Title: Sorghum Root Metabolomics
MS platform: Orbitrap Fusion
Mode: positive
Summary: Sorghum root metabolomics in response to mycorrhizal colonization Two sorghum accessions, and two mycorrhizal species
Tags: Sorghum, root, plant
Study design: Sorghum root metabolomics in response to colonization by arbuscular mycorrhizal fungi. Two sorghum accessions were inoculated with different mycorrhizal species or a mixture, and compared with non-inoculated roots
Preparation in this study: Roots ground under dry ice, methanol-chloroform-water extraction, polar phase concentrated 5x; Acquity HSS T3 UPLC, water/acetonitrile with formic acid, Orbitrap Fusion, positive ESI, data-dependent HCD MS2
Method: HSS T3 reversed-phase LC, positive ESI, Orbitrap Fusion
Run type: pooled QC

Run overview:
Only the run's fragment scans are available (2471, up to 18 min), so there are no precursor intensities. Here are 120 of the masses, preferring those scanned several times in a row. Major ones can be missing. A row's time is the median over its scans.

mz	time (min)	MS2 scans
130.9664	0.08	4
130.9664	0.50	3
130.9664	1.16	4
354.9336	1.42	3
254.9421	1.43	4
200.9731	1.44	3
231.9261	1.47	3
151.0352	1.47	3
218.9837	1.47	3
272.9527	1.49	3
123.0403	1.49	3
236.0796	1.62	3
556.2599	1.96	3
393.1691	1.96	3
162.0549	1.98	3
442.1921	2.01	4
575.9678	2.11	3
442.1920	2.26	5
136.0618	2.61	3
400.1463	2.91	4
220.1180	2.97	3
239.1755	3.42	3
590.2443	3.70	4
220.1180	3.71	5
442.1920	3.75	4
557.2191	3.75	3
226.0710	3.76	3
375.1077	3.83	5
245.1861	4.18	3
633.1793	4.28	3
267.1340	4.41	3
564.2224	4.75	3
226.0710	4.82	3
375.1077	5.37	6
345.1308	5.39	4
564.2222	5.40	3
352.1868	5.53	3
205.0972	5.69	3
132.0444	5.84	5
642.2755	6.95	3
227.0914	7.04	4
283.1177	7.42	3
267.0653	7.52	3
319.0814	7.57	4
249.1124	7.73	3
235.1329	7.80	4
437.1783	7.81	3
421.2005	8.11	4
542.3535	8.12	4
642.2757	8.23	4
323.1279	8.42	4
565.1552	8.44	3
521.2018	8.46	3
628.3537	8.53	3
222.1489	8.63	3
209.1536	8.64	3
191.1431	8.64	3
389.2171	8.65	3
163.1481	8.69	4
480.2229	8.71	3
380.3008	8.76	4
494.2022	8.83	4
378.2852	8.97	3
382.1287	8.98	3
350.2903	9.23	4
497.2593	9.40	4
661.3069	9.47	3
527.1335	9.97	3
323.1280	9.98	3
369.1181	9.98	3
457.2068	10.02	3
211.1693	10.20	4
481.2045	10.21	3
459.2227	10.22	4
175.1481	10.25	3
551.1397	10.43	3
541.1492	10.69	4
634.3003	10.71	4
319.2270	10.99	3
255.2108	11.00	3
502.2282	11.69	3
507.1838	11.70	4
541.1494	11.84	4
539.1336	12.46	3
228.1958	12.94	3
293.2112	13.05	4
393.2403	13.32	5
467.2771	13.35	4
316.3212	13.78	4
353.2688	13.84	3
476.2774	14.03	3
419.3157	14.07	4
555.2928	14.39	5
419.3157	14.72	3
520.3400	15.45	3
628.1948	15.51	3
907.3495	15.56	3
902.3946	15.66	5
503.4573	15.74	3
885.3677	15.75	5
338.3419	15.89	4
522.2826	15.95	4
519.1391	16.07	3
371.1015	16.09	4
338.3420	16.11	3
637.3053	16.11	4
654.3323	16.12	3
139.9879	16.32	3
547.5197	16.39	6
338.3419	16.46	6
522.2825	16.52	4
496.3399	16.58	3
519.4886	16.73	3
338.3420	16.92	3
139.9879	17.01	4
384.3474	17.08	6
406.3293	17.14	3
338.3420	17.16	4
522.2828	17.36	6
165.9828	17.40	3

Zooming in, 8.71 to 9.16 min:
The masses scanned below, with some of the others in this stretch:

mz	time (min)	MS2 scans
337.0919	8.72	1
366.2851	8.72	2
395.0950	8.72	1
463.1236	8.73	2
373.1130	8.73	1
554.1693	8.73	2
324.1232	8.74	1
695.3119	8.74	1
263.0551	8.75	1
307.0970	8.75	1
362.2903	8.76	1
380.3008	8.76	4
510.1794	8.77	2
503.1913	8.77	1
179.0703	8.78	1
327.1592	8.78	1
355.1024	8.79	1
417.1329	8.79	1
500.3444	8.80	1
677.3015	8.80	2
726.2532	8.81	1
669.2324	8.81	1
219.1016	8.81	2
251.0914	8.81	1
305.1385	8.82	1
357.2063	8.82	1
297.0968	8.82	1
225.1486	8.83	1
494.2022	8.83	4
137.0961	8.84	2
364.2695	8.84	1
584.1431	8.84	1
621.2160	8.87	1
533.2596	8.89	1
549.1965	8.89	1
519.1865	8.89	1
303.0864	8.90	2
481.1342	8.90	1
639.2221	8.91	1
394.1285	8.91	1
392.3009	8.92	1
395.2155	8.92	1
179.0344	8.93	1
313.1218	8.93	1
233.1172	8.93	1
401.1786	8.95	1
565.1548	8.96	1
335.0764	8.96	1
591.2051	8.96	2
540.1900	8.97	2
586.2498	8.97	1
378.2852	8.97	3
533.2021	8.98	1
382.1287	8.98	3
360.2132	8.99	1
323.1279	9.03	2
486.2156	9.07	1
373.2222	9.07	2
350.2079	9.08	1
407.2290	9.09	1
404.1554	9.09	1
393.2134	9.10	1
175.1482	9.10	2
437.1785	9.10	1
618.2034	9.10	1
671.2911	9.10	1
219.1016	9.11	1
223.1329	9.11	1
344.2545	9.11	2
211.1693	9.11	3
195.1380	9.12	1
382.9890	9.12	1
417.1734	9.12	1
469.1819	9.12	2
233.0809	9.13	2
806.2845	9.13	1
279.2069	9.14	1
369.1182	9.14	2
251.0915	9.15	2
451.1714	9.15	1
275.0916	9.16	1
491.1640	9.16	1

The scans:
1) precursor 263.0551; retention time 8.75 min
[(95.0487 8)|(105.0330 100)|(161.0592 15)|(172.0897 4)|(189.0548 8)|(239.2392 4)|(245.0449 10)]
Likely formula C13H10O6 ([M+H]+, ion C13H11O6+).
Assigned peaks:
  m/z 95.0487 C6H7O+
  m/z 105.0330 C7H5O+
  m/z 161.0592 C10H9O2+
  m/z 189.0548 C11H9O3+

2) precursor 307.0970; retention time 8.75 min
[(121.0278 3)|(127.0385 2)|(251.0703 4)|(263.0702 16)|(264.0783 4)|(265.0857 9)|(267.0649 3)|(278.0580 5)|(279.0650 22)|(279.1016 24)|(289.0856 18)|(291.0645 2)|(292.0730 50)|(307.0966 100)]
The ion is C19H15O4+.
Assigned peaks:
  m/z 121.0278 C7H5O2+
  m/z 127.0385 C6H7O3+
  m/z 251.0703 C16H11O3+
  m/z 263.0702 C17H11O3+
  m/z 265.0857 C17H13O3+
  m/z 267.0649 C16H11O4+
  m/z 279.0650 C17H11O4+
  m/z 279.1016 C18H15O3+
  m/z 289.0856 C19H13O3+
  m/z 291.0645 C18H11O4+
  m/z 292.0730 C18H12O4+•
  m/z 307.0966 precursor

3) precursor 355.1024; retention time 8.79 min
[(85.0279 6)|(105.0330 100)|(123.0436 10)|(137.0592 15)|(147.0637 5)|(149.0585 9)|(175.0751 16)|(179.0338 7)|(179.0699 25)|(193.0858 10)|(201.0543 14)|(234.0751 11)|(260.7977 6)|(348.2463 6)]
The ion is C16H19O9+.
Assigned peaks:
  m/z 85.0279 C4H5O2+
  m/z 105.0330 C7H5O+
  m/z 123.0436 C7H7O2+
  m/z 137.0592 C8H9O2+
  m/z 149.0585 C9H9O2+
  m/z 175.0751 C11H11O2+
  m/z 179.0338 C9H7O4+
  m/z 179.0699 C10H11O3+
  m/z 193.0858 C11H13O3+
  m/z 201.0543 C12H9O3+

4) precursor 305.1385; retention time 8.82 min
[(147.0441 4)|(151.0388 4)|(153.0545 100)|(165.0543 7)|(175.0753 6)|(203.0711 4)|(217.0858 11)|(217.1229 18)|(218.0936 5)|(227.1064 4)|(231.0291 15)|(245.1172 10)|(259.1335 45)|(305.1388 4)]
The ion is C17H21O5+.
Assigned peaks:
  m/z 151.0388 C8H7O3+
  m/z 153.0545 C8H9O3+
  m/z 165.0543 C9H9O3+
  m/z 175.0753 C11H11O2+
  m/z 217.0858 C13H13O3+
  m/z 227.1064 C15H15O2+
  m/z 245.1172 C15H17O3+
  m/z 305.1388 precursor

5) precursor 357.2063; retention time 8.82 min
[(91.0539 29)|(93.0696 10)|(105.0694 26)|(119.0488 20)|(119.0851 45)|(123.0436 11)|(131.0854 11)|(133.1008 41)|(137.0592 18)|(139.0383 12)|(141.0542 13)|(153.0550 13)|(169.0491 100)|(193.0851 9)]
The ion is C22H29O4+. Class: Prenol lipids.
Possible structures for C22H28O4 [M+H]+ (probability):
  0.06 C=C1CCCC23OC4=C(CC2(C)C(C)CCC13C)C(=O)C(OC)=CC4=O
  0.04 Neodactyloquinone, C=C1CCCC2C1(C)CCC1(C)CC3=C(OC21C)C(=O)C=C(OC)C3=O
  0.04 C=C1CCCC2=C1C(C)CC(C)C2(C)CC1=C(O)C(=O)C=C(OC)C1=O
  0.03 COC1=CC(=O)C2=C(CC3(C)C(C)CCC45CC4(C)CCCC35O2)C1=O
  0.83 something else
Assigned peaks:
  m/z 91.0539 C7H7+
  m/z 93.0696 C7H9+
  m/z 105.0694 C8H9+
  m/z 119.0488 C8H7O+
  m/z 119.0851 C9H11+
  m/z 123.0436 C7H7O2+
  m/z 131.0854 C10H11+
  m/z 133.1008 C10H13+
  m/z 137.0592 C8H9O2+
  m/z 139.0383 C7H7O3+
  m/z 141.0542 C7H9O3+
  m/z 153.0550 C8H9O3+
  m/z 169.0491 C8H9O4+
  m/z 193.0851 C11H13O3+

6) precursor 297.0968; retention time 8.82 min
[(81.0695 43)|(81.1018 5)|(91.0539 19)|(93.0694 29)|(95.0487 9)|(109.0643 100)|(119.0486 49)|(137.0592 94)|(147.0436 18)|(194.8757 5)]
Ion formula probably C14H17O7+.
Assigned peaks:
  m/z 81.0695 C6H9+
  m/z 91.0539 C7H7+
  m/z 93.0694 C7H9+
  m/z 95.0487 C6H7O+
  m/z 109.0643 C7H9O+
  m/z 119.0486 C8H7O+
  m/z 137.0592 C8H9O2+
  m/z 147.0436 C9H7O2+

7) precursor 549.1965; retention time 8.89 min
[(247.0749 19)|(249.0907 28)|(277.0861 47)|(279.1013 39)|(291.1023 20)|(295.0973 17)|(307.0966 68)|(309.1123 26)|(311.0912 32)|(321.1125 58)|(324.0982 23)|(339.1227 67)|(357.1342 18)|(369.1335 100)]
The ion is C27H33O12+.

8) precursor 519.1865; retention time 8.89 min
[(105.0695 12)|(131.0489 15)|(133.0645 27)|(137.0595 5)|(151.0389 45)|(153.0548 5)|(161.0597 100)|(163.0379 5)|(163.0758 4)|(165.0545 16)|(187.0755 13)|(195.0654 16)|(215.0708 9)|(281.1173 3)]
The ion is C26H31O11+.
Assigned peaks:
  m/z 105.0695 C8H9+
  m/z 131.0489 C9H7O+
  m/z 133.0645 C9H9O+
  m/z 137.0595 C8H9O2+
  m/z 151.0389 C8H7O3+
  m/z 153.0548 C8H9O3+
  m/z 161.0597 C10H9O2+
  m/z 163.0379 C9H7O3+
  m/z 165.0545 C9H9O3+
  m/z 187.0755 C12H11O2+
  m/z 195.0654 C10H11O4+

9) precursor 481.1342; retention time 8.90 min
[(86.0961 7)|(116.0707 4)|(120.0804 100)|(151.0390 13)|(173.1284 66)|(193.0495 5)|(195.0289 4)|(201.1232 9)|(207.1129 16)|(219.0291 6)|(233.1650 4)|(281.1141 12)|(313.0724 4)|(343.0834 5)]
Fragments with one fitting formula: 173.1284 C8H17N2O2+, 120.0804 C8H10N+, 86.0961 C5H12N+. Possible markers: 120.0804 (phenylalanine immonium).

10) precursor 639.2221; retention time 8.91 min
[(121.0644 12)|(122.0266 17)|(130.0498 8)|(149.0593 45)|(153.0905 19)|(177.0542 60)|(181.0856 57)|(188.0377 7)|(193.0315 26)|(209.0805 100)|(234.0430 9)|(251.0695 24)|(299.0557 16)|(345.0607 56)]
Ion formula probably C29H39N2O12S+.
Assigned peaks:
  m/z 121.0644 C8H9O+
  m/z 122.0266 C3H8NO2S+
  m/z 130.0498 C5H8NO3+
  m/z 149.0593 C9H9O2+
  m/z 153.0905 C9H13O2+
  m/z 177.0542 C10H9O3+
  m/z 181.0856 C10H13O3+
  m/z 188.0377 C7H10NO3S+
  m/z 193.0315 C10H9O2S+
  m/z 209.0805 C11H13O4+
  m/z 234.0430 C8H12NO5S+

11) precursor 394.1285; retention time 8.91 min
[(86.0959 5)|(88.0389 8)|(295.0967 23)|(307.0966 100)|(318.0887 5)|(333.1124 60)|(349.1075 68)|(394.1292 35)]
Ion formula probably C22H20NO6+.

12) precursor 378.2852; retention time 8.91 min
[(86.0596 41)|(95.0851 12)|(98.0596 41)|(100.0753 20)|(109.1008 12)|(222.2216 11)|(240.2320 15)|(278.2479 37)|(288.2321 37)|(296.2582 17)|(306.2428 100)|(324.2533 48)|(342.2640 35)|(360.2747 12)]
Likely formula C19H39NO6 ([M+H]+, ion C19H40NO6+).
Possible structures for C19H39NO6 [M+H]+ (probability):
  0.06 OCCCCC(O)CCCCCCCCC(O)C1NC(CO)C(O)C1O (in silico)
  0.04 OCCCC(O)CCCCCCCCCC(O)C1NC(CO)C(O)C1O (in silico)
  0.90 something else
Assigned peaks:
  m/z 86.0596 C4H8NO+
  m/z 95.0851 C7H11+
  m/z 98.0596 C5H8NO+
  m/z 100.0753 C5H10NO+
  m/z 109.1008 C8H13+
  m/z 240.2320 C15H30NO+
  m/z 278.2479 C18H32NO+
  m/z 288.2321 C19H30NO+
  m/z 296.2582 C18H34NO2+

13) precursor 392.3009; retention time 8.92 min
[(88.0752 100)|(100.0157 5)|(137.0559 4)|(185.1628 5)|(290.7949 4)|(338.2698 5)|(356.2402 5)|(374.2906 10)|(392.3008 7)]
Likely formula C20H41NO6 ([M+H]+, ion C20H42NO6+).
Assigned peaks:
  m/z 88.0752 C4H10NO+
  m/z 392.3008 precursor

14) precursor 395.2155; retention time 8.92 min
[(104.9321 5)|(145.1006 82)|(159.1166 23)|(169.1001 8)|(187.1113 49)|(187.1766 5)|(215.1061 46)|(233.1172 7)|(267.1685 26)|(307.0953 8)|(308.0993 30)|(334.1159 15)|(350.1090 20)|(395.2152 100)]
Likely formula C18H32N2O6 ([M+Na]+, ion C18H32N2NaO6+). This ion alone may not settle the call.
Assigned peaks:
  m/z 145.1006 C11H13+
  m/z 159.1166 C12H15+
  m/z 169.1001 C13H13+
  m/z 187.1113 C13H15O+
  m/z 215.1061 C14H15O2+
  m/z 267.1685 C14H23N2O3+
  m/z 395.2152 precursor

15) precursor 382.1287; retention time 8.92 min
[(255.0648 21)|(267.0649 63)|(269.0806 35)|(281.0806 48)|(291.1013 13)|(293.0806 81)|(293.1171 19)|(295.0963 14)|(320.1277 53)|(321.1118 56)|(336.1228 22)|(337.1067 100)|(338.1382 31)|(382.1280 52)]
The ion is C21H20NO6+.
Assigned peaks:
  m/z 255.0648 C15H11O4+
  m/z 267.0649 C16H11O4+
  m/z 269.0806 C16H13O4+
  m/z 281.0806 C17H13O4+
  m/z 291.1013 C19H15O3+
  m/z 293.0806 C18H13O4+
  m/z 293.1171 C19H17O3+
  m/z 295.0963 C18H15O4+
  m/z 320.1277 C20H18NO3+
  m/z 321.1118 C20H17O4+
  m/z 336.1228 C20H18NO4+
  m/z 337.1067 C20H17O5+
  m/z 338.1382 C20H20NO4+
  m/z 382.1280 precursor

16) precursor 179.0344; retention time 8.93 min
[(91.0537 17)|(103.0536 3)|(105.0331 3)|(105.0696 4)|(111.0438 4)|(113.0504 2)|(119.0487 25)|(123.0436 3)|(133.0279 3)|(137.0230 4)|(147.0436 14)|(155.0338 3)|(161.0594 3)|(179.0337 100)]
The ion is C9H7O4+.
Assigned peaks:
  m/z 91.0537 C7H7+
  m/z 105.0331 C7H5O+
  m/z 123.0436 C7H7O2+
  m/z 133.0279 C8H5O2+
  m/z 137.0230 C7H5O3+
  m/z 179.0337 precursor

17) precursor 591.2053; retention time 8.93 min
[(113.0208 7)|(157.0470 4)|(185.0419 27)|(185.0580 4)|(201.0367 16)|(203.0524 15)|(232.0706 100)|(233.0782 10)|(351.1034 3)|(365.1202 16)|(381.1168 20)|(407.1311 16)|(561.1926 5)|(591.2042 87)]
Likely formula C27H36O13 ([M+Na]+, ion C27H36NaO13+).
Possible structures for C27H36O13 [M+Na]+ (probability):
  0.11 Guaiacylglycerol beta-sinapyl ether 7-O-glucoside, COc1cc(C(OC2OC(CO)C(O)C(O)C2O)C(CO)Oc2c(OC)cc(C=CCO)cc2OC)ccc1O
  0.07 COc1cc(C(O)C(COC2OC(CO)C(O)C(O)C2O)Oc2c(OC)cc(C=CCO)cc2OC)ccc1O
  0.06 Citrusin B, COc1cc(C(O)C(CO)Oc2c(OC)cc(C=CCO)cc2OC)ccc1OC1OC(CO)C(O)C(O)C1O
  0.76 something else
Assigned peaks:
  m/z 113.0208 C3H6NaO3+
  m/z 185.0419 C6H10NaO5+
  m/z 201.0367 C6H10NaO6+
  m/z 203.0524 C6H12NaO6+
  m/z 232.0706 C11H13NaO4+•
  m/z 233.0782 C11H14NaO4+
  m/z 365.1202 C16H22NaO8+
  m/z 381.1168 C18H21O9+
  m/z 407.1311 C18H24NaO9+
  m/z 561.1926 C26H34NaO12+
  m/z 591.2042 precursor

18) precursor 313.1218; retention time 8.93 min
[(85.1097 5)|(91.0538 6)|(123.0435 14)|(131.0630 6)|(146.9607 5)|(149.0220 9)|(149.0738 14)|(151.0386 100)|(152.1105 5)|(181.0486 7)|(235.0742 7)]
Formula candidates: C14H21N2O4S+, score 0.85. The first would be C14H20N2O4S as [M+H]+. If C14H21N2O4S+: assigned product ions: 235.0742 C8H15N2O4S+, 181.0486 C9H9O4+, 151.0386 C8H7O3+, 149.0738 C5H13N2OS+, 149.0220 C8H5O3+, 131.0630 C5H11N2S+, 123.0435 C7H7O2+, 91.0538 C7H7+.

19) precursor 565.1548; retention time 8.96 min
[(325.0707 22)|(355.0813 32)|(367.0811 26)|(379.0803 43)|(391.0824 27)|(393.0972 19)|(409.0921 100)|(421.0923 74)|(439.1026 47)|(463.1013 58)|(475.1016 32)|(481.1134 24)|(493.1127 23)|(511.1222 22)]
The ion is C26H29O14+.

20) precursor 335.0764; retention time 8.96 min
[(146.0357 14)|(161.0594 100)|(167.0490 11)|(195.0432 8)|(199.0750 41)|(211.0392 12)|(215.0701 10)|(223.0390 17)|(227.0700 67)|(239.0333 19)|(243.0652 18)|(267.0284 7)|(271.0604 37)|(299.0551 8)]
Likely formula C16H14O8 ([M+H]+, ion C16H15O8+).
Assigned peaks:
  m/z 146.0357 C9H6O2+•
  m/z 161.0594 C10H9O2+
  m/z 167.0490 C12H7O+
  m/z 195.0432 C13H7O2+
  m/z 199.0750 C13H11O2+
  m/z 211.0392 C13H7O3+
  m/z 215.0701 C13H11O3+
  m/z 227.0700 C14H11O3+
  m/z 243.0652 C14H11O4+

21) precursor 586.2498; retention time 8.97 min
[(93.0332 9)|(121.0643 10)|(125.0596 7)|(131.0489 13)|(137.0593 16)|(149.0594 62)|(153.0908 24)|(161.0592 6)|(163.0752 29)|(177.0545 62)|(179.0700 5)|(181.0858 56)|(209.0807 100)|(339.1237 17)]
Comes out with scan 17, and the two masses fit one molecule, C27H36O13, as [M+Na]+ there and [M+NH4]+ here. [M+NH4]+ of C27H36O13; a weak lead is Citrusin B, COc1cc(C(O)C(CO)Oc2c(OC)cc(C=CCO)cc2OC)ccc1OC1OC(CO)C(O)C(O)C1O or something close to it.
Possible structures for C27H36O13 [M+NH4]+ (probability):
  0.30 Citrusin B, COc1cc(C(O)C(CO)Oc2c(OC)cc(C=CCO)cc2OC)ccc1OC1OC(CO)C(O)C(O)C1O
  0.11 Guaiacylglycerol beta-sinapyl ether 7-O-glucoside, COc1cc(C(OC2OC(CO)C(O)C(O)C2O)C(CO)Oc2c(OC)cc(C=CCO)cc2OC)ccc1O
  0.03 COc1cc(C(O)C(CO)Oc2c(OC)cc(C=CCOC3OC(CO)C(O)C(O)C3O)cc2OC)ccc1O
  0.56 something else
Assigned peaks:
  m/z 93.0332 C6H5O+
  m/z 121.0643 C8H9O+
  m/z 125.0596 C7H9O2+
  m/z 131.0489 C9H7O+
  m/z 137.0593 C8H9O2+
  m/z 149.0594 C9H9O2+
  m/z 153.0908 C9H13O2+
  m/z 161.0592 C10H9O2+
  m/z 163.0752 C10H11O2+
  m/z 177.0545 C10H9O3+
  m/z 179.0700 C10H11O3+
  m/z 181.0858 C10H13O3+
  m/z 209.0807 C11H13O4+

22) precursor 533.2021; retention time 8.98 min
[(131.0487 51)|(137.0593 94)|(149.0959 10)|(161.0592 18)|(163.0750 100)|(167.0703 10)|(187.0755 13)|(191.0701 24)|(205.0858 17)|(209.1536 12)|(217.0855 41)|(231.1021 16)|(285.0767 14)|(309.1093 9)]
The ion is C27H33O11+.
Assigned peaks:
  m/z 131.0487 C9H7O+
  m/z 137.0593 C8H9O2+
  m/z 149.0959 C10H13O+
  m/z 161.0592 C10H9O2+
  m/z 163.0750 C10H11O2+
  m/z 167.0703 C9H11O3+
  m/z 187.0755 C12H11O2+
  m/z 191.0701 C11H11O3+
  m/z 205.0858 C12H13O3+
  m/z 209.1536 C13H21O2+
  m/z 217.0855 C13H13O3+

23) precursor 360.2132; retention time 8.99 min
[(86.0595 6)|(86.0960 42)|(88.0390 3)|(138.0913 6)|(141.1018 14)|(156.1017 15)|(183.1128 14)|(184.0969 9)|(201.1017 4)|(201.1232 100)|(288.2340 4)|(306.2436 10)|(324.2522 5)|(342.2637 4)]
Likely formula C16H29N3O6 ([M+H]+, ion C16H30N3O6+). Class: Polypeptides.
Possible structures for C16H29N3O6 [M+H]+ (probability):
  0.11 Asp-Ile-Ile, CCC(C)C(NC(=O)C(NC(=O)C(N)CC(=O)O)C(C)CC)C(=O)O
  0.08 Asp-Leu-Ile, CCC(C)C(NC(=O)C(CC(C)C)NC(=O)C(N)CC(=O)O)C(=O)O
  0.07 Asp-Leu-Leu, CC(C)CC(NC(=O)C(CC(C)C)NC(=O)C(N)CC(=O)O)C(=O)O
  0.07 Asp-Ile-Leu, CCC(C)C(NC(=O)C(N)CC(=O)O)C(=O)NC(CC(C)C)C(=O)O
  0.67 something else
Assigned peaks:
  m/z 86.0595 C4H8NO+
  m/z 86.0960 C5H12N+
  m/z 138.0913 C8H12NO+
  m/z 141.1018 C7H13N2O+
  m/z 156.1017 C8H14NO2+
  m/z 183.1128 C9H15N2O2+
  m/z 184.0969 C9H14NO3+
  m/z 201.1232 C9H17N2O3+

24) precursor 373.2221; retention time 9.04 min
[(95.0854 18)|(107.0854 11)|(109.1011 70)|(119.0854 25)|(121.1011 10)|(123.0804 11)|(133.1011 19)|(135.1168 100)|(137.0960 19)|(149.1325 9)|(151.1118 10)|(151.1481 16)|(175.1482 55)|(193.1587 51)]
Likely formula C19H32O7 ([M+H]+, ion C19H33O7+). Class: Fatty Acyls.
Possible structures for C19H32O7 [M+H]+ (probability):
  0.12 CC1=CC(=O)CC(C)(C)C1CCC(C)OC1OC(CO)C(O)C(O)C1O
  0.88 something else
Assigned peaks:
  m/z 95.0854 C7H11+
  m/z 107.0854 C8H11+
  m/z 109.1011 C8H13+
  m/z 119.0854 C9H11+
  m/z 121.1011 C9H13+
  m/z 123.0804 C8H11O+
  m/z 133.1011 C10H13+
  m/z 135.1168 C10H15+
  m/z 137.0960 C9H13O+
  m/z 149.1325 C11H17+
  m/z 151.1118 C10H15O+
  m/z 151.1481 C11H19+
  m/z 175.1482 C13H19+
  m/z 193.1587 C13H21O+

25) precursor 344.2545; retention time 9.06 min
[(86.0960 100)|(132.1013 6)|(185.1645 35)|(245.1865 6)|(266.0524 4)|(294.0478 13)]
[M+H]+ of C17H33N3O4; a weak lead is Val-Leu-Ile, CCC(C)C(NC(=O)C(CC(C)C)NC(=O)C(N)C(C)C)C(=O)O or something close to it. Class: Polypeptides.
Assigned peaks:
  m/z 86.0960 C5H12N+
  m/z 132.1013 C6H14NO2+
  m/z 185.1645 C10H21N2O+

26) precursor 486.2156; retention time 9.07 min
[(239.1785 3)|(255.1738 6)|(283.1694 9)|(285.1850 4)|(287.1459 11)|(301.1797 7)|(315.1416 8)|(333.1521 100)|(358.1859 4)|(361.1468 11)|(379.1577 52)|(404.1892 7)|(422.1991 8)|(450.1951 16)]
Ion formula probably C23H36NO8S+.

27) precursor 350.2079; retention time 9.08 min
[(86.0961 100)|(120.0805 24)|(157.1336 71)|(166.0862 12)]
[M+H]+ of C18H27N3O4; probably Ile-Ala-Phe, CCC(C)C(N)C(=O)NC(C)C(=O)NC(Cc1ccccc1)C(=O)O or a near isomer. Class: Polypeptides.
Assigned peaks:
  m/z 86.0961 C5H12N+
  m/z 120.0805 C8H10N+
  m/z 157.1336 C8H17N2O+
  m/z 166.0862 C9H12NO2+

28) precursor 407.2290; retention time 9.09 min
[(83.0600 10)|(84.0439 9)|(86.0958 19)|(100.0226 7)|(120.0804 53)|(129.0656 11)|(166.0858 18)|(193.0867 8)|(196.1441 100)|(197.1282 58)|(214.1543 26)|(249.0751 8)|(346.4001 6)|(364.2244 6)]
[M+H]+ of C20H30N4O5; a weak lead is Gln-Leu-Phe, CC(C)CC(NC(=O)C(N)CCC(N)=O)C(=O)NC(Cc1ccccc1)C(=O)O or something close to it. Class: Polypeptides.
Possible structures for C20H30N4O5 [M+H]+ (probability):
  0.43 Gln-Leu-Phe, CC(C)CC(NC(=O)C(N)CCC(N)=O)C(=O)NC(Cc1ccccc1)C(=O)O
  0.12 Gln-Ile-Phe, CCC(C)C(NC(=O)C(N)CCC(N)=O)C(=O)NC(Cc1ccccc1)C(=O)O
  0.45 something else
Assigned peaks:
  m/z 83.0600 C4H7N2+
  m/z 84.0439 C4H6NO+
  m/z 86.0958 C5H12N+
  m/z 120.0804 C8H10N+
  m/z 129.0656 C5H9N2O2+
  m/z 166.0858 C9H12NO2+
  m/z 196.1441 C10H18N3O+
  m/z 197.1282 C10H17N2O2+
  m/z 214.1543 C10H20N3O2+
  m/z 249.0751 C13H13O5+

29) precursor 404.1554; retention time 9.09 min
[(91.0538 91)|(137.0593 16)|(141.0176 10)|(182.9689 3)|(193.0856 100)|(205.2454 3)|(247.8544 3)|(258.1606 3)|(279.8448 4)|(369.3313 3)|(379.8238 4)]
Likely formula C17H22O10 ([M+NH4]+, ion C17H26NO10+). Class: Organooxygen compounds.
Possible structures for C17H22O10 [M+NH4]+ (probability):
  0.07 O=C(Cc1ccccc1)OCC(CO)OC1OC(C(=O)O)C(O)C(O)C1O (in silico)
  0.04 O=C(Cc1ccccc1)OCC(O)COC1OC(C(=O)O)C(O)C(O)C1O (in silico)
  0.89 something else
Assigned peaks:
  m/z 91.0538 C7H7+
  m/z 137.0593 C8H9O2+
  m/z 141.0176 C6H5O4+
  m/z 193.0856 C11H13O3+

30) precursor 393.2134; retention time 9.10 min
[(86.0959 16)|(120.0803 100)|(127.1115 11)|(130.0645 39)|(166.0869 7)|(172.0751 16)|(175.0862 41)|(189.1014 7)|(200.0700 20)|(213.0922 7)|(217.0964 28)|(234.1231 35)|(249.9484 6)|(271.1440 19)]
[M+H]+ of C19H28N4O5; a weak lead is Asn-Phe-Leu, CC(C)CC(NC(=O)C(Cc1ccccc1)NC(=O)C(N)CC(N)=O)C(=O)O or something close to it. Class: Polypeptides.
Possible structures for C19H28N4O5 [M+H]+ (probability):
  0.32 Asn-Phe-Leu, CC(C)CC(NC(=O)C(Cc1ccccc1)NC(=O)C(N)CC(N)=O)C(=O)O
  0.09 Asn-Phe-Ile, CCC(C)C(NC(=O)C(Cc1ccccc1)NC(=O)C(N)CC(N)=O)C(=O)O
  0.59 something else
Assigned peaks:
  m/z 86.0959 C5H12N+
  m/z 120.0803 C8H10N+
  m/z 127.1115 C8H15O+
  m/z 130.0645 C9H8N+
  m/z 172.0751 C11H10NO+
  m/z 175.0862 C10H11N2O+
  m/z 189.1014 C11H13N2O+
  m/z 200.0700 C12H10NO2+
  m/z 217.0964 C12H13N2O2+
  m/z 234.1231 C12H16N3O2+
  m/z 271.1440 C16H19N2O2+

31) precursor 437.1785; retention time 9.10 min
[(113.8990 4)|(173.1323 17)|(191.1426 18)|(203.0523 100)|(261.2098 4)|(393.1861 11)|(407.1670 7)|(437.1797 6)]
Comes out with scan 30, and the two masses fit one molecule, C19H28N4O5, as [M+H]+ there and [M+2Na-H]+ here. Without that clue: Likely formula C20H30O9 ([M+Na]+, ion C20H30NaO9+).
Assigned peaks:
  m/z 173.1323 C13H17+
  m/z 191.1426 C13H19O+
  m/z 203.0523 C6H12NaO6+
  m/z 393.1861 C19H30NaO7+
  m/z 407.1670 C19H28NaO8+
  m/z 437.1797 precursor

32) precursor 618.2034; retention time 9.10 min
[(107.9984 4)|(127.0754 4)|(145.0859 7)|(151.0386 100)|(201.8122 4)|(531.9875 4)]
Formula candidates: C34H33N3NaO5S+, score 0.08.

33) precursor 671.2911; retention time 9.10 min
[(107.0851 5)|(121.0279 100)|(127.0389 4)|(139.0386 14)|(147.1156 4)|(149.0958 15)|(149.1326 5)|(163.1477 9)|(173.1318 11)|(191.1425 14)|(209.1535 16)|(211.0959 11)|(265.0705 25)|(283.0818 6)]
Fragments with one fitting formula: 173.1318 C13H17+, 163.1477 C12H19+, 149.0958 C10H13O+, 139.0386 C7H7O3+.

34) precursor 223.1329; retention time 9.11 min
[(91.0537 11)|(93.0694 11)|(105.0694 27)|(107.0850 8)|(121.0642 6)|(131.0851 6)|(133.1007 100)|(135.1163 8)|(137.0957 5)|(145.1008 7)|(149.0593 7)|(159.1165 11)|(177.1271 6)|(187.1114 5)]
The ion is C13H19O3+.
Assigned peaks:
  m/z 91.0537 C7H7+
  m/z 93.0694 C7H9+
  m/z 105.0694 C8H9+
  m/z 107.0850 C8H11+
  m/z 121.0642 C8H9O+
  m/z 131.0851 C10H11+
  m/z 133.1007 C10H13+
  m/z 135.1163 C10H15+
  m/z 137.0957 C9H13O+
  m/z 145.1008 C11H13+
  m/z 149.0593 C9H9O2+
  m/z 159.1165 C12H15+
  m/z 177.1271 C12H17O+
  m/z 187.1114 C13H15O+

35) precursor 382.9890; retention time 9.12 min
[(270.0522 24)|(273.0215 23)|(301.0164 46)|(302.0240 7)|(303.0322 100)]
Likely formula C15H10O8S2 ([M+H]+, ion C15H11O8S2+).
Assigned peaks:
  m/z 270.0522 C15H10O5+•
  m/z 273.0215 C14H9O4S+
  m/z 301.0164 C15H9O5S+
  m/z 303.0322 C15H11O5S+

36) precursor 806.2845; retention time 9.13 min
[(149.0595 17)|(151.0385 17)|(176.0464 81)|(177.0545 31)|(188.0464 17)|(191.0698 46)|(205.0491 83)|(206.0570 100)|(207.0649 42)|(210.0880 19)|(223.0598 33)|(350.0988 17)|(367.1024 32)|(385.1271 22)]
Ion formula probably C38H48NO18+.
Assigned peaks:
  m/z 149.0595 C9H9O2+
  m/z 151.0385 C8H7O3+
  m/z 176.0464 C10H8O3+•
  m/z 177.0545 C10H9O3+
  m/z 188.0464 C11H8O3+•
  m/z 191.0698 C11H11O3+
  m/z 205.0491 C11H9O4+
  m/z 206.0570 C11H10O4+•
  m/z 207.0649 C11H11O4+
  m/z 210.0880 C11H14O4+•
  m/z 223.0598 C11H11O5+
  m/z 350.0988 C17H18O8+•
  m/z 385.1271 C21H21O7+

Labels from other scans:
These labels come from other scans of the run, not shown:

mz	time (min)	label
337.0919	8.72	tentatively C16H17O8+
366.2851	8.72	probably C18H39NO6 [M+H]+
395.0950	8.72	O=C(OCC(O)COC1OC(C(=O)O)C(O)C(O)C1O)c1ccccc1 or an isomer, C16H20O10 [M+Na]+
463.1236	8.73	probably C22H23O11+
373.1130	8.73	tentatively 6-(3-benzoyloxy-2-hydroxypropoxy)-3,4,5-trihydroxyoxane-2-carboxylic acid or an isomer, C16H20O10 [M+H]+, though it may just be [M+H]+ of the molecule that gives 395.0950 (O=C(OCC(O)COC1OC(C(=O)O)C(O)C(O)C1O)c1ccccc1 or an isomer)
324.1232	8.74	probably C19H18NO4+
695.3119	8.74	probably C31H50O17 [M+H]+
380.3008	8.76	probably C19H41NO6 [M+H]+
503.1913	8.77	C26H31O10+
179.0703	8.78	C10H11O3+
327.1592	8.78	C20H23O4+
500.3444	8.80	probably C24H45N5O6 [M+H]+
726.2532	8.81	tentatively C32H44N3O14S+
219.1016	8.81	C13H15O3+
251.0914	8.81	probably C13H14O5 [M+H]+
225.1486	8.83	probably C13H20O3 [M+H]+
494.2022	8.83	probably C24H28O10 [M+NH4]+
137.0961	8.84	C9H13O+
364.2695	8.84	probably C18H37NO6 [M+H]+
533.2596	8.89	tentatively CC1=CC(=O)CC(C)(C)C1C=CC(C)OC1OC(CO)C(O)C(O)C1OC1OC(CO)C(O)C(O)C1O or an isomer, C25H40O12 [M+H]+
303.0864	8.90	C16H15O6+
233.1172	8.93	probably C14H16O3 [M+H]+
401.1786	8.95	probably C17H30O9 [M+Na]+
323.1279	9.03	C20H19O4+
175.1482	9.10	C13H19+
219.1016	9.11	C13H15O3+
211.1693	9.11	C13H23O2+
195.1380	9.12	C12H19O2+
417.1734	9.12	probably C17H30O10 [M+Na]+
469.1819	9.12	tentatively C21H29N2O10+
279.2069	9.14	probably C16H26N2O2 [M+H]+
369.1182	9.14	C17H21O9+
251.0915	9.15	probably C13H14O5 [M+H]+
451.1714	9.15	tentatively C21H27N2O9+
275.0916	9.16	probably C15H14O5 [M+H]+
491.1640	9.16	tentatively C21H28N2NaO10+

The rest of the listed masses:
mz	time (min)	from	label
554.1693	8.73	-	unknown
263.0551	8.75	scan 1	probably C13H10O6 [M+H]+
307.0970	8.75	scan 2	C19H15O4+
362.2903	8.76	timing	probably [M+H-H2O]+ of the molecule that gives 380.3008 (C19H41NO6)
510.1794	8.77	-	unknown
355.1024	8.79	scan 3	C16H19O9+
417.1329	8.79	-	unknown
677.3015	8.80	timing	probably [M+H-H2O]+ of the molecule that gives 695.3119 (C31H50O17)
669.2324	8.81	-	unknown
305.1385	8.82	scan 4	C17H21O5+
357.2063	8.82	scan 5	C22H29O4+
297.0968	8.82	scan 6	tentatively C14H17O7+
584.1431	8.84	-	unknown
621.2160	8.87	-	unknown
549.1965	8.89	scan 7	probably C27H33O12+
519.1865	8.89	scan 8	C26H31O11+
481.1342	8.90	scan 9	unknown
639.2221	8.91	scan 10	tentatively C29H39N2O12S+
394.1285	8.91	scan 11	tentatively C22H20NO6+
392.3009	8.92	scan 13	probably C20H41NO6 [M+H]+
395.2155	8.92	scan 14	probably C18H32N2O6 [M+Na]+
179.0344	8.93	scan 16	C9H7O4+
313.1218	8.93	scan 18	unknown
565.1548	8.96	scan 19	probably C26H29O14+
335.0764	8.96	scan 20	probably C16H14O8 [M+H]+
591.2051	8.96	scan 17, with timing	probably [M+Na]+ of the molecule that gives 586.2498 (tentatively Citrusin B or an isomer)
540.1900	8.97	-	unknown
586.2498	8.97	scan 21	tentatively Citrusin B or an isomer, C27H36O13 [M+NH4]+
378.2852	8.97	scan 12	probably C19H39NO6 [M+H]+
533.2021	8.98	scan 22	C27H33O11+
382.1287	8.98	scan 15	C21H20NO6+
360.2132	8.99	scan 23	probably C16H29N3O6 [M+H]+
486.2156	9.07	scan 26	tentatively C23H36NO8S+
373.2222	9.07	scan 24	probably C19H32O7 [M+H]+
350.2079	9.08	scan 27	likely Ile-Ala-Phe or an isomer, C18H27N3O4 [M+H]+
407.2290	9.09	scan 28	tentatively Gln-Leu-Phe or an isomer, C20H30N4O5 [M+H]+
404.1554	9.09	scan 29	probably C17H22O10 [M+NH4]+
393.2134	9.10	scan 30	tentatively Asn-Phe-Leu or an isomer, C19H28N4O5 [M+H]+
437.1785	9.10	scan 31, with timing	probably C20H30O9 [M+Na]+, though it may just be [M+2Na-H]+ of the molecule that gives 393.2134 (tentatively Asn-Phe-Leu or an isomer)
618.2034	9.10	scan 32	unknown
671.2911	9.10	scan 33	unknown
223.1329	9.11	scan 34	C13H19O3+
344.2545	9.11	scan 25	tentatively Val-Leu-Ile or an isomer, C17H33N3O4 [M+H]+
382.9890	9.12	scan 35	probably C15H10O8S2 [M+H]+
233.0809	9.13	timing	probably [M+H-H2O]+ of the molecule that gives 251.0915 (C13H14O5)
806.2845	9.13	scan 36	tentatively C38H48NO18+

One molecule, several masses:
- At 8.74 min, 2 masses probably come from one molecule, C31H50O17: 695.3119 [M+H]+ and 677.3015 [M+H-H2O]+.
- At 8.76 min, 2 masses probably come from one molecule, C19H41NO6: 380.3008 [M+H]+ and 362.2903 [M+H-H2O]+.
- At 8.97 min, 2 masses probably come from one molecule, tentatively Citrusin B or an isomer (C27H36O13): 586.2498 [M+NH4]+ and 591.2051 [M+Na]+.
- At 9.15 min, 2 masses probably come from one molecule, C13H14O5: 251.0915 [M+H]+ and 233.0809 [M+H-H2O]+.